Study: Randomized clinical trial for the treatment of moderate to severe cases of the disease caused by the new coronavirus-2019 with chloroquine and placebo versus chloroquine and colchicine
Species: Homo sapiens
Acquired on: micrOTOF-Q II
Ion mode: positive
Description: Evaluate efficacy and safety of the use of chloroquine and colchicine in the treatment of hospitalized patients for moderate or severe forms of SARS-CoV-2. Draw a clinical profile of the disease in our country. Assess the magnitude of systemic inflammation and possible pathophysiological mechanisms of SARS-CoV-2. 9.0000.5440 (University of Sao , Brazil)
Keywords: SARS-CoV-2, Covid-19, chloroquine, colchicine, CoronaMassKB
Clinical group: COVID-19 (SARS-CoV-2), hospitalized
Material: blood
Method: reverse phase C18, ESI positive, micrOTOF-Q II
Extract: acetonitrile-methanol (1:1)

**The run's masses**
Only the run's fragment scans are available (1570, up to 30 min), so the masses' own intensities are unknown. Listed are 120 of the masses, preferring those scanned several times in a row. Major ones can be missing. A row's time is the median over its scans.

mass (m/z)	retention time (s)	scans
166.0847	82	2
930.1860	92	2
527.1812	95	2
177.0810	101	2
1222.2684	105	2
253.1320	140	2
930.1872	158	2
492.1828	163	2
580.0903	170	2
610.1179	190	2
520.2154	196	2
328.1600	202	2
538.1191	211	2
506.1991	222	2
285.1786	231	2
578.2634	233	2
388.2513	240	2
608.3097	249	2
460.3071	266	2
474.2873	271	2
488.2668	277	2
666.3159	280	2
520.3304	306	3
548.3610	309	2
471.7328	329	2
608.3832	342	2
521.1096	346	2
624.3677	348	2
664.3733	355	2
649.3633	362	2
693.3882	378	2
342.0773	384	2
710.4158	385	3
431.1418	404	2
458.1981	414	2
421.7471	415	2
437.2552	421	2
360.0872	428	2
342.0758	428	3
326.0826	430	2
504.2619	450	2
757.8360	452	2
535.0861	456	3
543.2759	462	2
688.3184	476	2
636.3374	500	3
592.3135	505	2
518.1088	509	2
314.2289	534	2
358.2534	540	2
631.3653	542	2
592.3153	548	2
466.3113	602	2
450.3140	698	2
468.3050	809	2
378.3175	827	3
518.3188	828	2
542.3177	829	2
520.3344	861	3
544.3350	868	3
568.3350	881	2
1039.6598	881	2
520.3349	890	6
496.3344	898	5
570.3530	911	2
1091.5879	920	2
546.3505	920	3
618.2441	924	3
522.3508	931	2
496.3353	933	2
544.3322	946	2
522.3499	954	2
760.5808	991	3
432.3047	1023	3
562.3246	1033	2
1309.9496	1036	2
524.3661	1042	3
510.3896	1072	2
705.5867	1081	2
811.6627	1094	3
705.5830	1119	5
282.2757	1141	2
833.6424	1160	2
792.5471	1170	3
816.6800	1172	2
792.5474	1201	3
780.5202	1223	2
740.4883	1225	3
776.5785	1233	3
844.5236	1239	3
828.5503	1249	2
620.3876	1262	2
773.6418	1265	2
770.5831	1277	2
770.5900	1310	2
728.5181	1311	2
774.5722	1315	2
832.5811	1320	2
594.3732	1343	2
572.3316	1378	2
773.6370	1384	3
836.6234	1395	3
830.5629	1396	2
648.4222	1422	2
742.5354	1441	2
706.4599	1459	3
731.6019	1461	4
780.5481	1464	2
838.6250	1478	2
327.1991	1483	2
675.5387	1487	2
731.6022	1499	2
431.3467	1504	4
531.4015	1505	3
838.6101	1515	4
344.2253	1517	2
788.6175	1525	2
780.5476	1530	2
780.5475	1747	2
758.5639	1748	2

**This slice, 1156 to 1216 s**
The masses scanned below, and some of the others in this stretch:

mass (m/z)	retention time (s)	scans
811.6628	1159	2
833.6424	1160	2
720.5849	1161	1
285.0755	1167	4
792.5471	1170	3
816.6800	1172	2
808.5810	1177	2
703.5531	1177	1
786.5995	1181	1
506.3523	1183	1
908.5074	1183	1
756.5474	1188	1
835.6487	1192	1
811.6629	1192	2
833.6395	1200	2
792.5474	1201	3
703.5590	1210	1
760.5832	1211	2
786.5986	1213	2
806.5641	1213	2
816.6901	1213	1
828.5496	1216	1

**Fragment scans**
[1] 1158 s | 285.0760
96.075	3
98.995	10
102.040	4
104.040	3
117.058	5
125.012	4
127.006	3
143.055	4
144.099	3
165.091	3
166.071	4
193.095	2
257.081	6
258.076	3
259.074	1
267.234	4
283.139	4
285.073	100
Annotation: Mass differences fit CO to 257.081. No formula scored well. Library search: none.

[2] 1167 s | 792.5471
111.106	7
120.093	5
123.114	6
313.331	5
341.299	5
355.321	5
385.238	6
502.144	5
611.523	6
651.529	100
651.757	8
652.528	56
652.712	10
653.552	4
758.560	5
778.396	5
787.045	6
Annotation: PE 40:6, C45H78NO8P, [M+H]+; phosphatidylethanolamine by its class-specific fragments.
Peak assignments:
- 653.552: C43H73O4+
- 385.238: C24H33O4+
- 355.321: C22H43O3+

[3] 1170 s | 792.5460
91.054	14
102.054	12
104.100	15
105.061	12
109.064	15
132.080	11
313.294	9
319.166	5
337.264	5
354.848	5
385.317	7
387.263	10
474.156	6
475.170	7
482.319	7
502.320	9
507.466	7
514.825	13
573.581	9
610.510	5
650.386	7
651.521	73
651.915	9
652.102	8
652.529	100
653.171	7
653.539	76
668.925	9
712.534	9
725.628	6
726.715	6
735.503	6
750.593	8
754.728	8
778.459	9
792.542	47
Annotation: Tentatively the lipid PE 40:6 (C45H78NO8P, [M+H]+). A better scan would help confirm this.
Peak assignments:
- 792.542: C45H79NO8P+ precursor
- 712.534: C44H75NO4P+
- 650.386: C35H57NO8P+
- 482.319: C23H49NO7P+
- 132.080: C9H10N+
- 109.064: C7H9O+
- 102.054: C4H8NO2+
- 91.054: C7H7+

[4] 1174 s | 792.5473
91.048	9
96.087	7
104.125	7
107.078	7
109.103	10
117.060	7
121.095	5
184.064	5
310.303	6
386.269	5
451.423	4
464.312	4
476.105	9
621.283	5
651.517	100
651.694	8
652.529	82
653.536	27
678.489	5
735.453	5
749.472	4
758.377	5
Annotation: Tentative composition C43H80NNaO8P+.

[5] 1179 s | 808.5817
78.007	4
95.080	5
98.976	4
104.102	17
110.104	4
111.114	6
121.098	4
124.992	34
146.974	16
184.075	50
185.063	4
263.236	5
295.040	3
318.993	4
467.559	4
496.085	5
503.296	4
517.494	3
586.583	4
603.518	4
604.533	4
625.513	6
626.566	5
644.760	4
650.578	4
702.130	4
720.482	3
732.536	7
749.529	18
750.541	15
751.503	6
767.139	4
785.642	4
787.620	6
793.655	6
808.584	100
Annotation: The ion is C44H84NNaO8P+. Another ion of the same compound would help confirm this.

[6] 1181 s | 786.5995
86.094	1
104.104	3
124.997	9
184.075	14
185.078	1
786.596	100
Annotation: PC 36:2, C44H84NO8P, [M+H]+; phosphatidylcholine by its class-specific fragments. Only the total of carbons and double bonds is known.
Peak assignments:
- 786.596: C44H85NO8P+ precursor
- 184.075: C12H10NO+

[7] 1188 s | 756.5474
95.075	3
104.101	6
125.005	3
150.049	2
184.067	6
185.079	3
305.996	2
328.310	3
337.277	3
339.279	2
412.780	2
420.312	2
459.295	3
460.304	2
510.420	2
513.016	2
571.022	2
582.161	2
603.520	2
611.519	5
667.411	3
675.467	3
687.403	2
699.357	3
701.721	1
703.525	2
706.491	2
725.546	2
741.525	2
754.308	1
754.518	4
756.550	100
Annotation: Tentative composition C42H79NO8P+.

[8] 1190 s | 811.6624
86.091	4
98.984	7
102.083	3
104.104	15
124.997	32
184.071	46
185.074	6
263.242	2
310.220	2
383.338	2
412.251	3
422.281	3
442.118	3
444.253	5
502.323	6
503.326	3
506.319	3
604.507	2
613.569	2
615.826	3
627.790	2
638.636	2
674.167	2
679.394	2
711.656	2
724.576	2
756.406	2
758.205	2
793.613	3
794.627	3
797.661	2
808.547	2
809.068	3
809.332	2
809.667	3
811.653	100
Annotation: SM 42:3;O2, C47H91N2O6P, [M+H]+; sphingomyelin by its class-specific fragments.
Peak assignments:
- 604.507: C34H71NO5P+
- 502.323: C26H49NO6P+
- 184.071: C5H15NO4P+
- 124.997: C4HN2O3+
- 98.984: H4O4P+

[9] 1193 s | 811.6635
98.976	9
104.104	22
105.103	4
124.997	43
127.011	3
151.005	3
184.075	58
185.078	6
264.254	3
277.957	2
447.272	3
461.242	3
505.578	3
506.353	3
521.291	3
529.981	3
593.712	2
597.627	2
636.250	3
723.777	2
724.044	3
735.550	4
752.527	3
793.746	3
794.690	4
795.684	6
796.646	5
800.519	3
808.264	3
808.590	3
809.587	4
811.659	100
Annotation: Level 3: SM 42:3;O2 | C47H91N2O6P | [M+H]+.
Peak assignments:
- 811.659: C47H92N2O6P+ precursor
- 184.075: C12H10NO+
- 124.997: C4HN2O3+
- 105.103: C4H13N2O+

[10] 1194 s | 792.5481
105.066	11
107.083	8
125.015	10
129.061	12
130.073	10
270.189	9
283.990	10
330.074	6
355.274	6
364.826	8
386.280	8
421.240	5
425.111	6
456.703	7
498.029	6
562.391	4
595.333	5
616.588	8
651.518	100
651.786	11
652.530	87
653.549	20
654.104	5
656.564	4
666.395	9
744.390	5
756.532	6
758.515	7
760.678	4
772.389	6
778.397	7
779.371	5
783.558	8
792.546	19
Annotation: Tentative composition C43H80NNaO8P+.

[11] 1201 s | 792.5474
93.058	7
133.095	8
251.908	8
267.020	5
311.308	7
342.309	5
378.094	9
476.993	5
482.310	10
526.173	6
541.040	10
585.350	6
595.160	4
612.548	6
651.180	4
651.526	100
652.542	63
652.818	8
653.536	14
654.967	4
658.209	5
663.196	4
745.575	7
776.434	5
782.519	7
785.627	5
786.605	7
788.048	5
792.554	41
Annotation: phosphatidylethanolamine; PE 40:6; C45H78NO8P; [M+H]+.
Peak assignments:
- 792.554: C45H79NO8P+ precursor
- 585.350: C31H54O8P+
- 267.020: C15H8O3P+

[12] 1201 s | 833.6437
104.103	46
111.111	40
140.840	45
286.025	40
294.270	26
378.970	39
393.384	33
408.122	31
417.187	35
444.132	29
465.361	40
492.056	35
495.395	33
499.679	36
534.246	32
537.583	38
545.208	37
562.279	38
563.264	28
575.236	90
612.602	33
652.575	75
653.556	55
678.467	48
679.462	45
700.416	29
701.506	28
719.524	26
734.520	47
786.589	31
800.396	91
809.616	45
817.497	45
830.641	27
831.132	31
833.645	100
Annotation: Tentative composition C47H91N2NaO6P+. Another ion of the same compound would help confirm this. Some main peaks are unassigned, so the spectrum may be mixed.

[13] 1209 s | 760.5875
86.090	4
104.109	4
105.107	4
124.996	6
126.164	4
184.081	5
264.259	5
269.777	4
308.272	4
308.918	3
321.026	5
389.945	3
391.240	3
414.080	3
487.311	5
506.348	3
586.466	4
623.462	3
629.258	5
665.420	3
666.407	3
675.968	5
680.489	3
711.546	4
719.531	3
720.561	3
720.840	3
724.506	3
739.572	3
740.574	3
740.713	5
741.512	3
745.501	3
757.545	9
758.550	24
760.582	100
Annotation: Tentative composition C42H83NO8P+. A better scan would help confirm this.

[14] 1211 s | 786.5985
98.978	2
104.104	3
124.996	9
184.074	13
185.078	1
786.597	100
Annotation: [M+H]+ of PC 36:2, C44H84NO8P (rule-based lipid annotation).

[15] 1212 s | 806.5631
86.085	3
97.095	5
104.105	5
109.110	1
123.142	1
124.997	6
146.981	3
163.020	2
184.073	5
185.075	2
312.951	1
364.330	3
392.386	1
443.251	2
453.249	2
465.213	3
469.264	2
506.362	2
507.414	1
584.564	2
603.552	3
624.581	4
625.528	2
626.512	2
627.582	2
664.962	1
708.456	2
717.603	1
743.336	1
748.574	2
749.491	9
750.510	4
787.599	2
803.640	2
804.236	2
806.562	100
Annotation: Tentative composition C46H81NO8P+.

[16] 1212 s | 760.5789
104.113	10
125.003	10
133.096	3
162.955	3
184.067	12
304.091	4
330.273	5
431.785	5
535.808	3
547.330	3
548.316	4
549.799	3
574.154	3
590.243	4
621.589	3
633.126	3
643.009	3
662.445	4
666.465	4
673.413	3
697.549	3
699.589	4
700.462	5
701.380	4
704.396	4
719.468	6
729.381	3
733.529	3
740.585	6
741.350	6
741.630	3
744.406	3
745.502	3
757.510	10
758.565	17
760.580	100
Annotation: Tentative composition C42H83NO8P+.

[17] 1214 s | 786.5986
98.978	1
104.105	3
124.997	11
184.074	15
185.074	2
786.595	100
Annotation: Lipid: PC 36:2 (C44H84NO8P, [M+H]+).

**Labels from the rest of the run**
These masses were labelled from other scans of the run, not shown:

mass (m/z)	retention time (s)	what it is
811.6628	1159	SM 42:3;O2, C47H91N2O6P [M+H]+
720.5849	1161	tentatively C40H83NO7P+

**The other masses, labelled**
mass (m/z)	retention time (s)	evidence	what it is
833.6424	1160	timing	probably [M+Na]+ of the molecule that gives 811.6628 (SM 42:3;O2)
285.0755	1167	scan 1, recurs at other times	no label (perhaps background, or a peak's tail)
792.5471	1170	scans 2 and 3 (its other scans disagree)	PE 40:6, C45H78NO8P [M+H]+
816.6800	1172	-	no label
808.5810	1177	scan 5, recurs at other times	probably C44H84NNaO8P+ (perhaps background, or a peak's tail)
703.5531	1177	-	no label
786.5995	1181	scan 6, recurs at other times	PC 36:2, C44H84NO8P [M+H]+ (perhaps background, or a peak's tail)
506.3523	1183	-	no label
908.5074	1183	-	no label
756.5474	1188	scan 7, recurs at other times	tentatively C42H79NO8P+ (perhaps background, or a peak's tail)
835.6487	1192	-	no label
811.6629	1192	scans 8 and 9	SM 42:3;O2, C47H91N2O6P [M+H]+
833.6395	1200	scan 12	tentatively C47H91N2NaO6P+ (the spectrum may be mixed)
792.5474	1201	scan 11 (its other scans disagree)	PE 40:6, C45H78NO8P [M+H]+
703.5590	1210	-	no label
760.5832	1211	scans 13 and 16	tentatively C42H83NO8P+
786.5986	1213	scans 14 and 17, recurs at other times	PC 36:2, C44H84NO8P [M+H]+ (perhaps background, or a peak's tail)
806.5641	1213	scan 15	tentatively C46H81NO8P+
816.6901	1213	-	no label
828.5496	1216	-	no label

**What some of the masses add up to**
- At 1159 s, 2 masses probably come from one molecule, SM 42:3;O2 (C47H91N2O6P): 811.6628 [M+H]+ and 833.6424 [M+Na]+.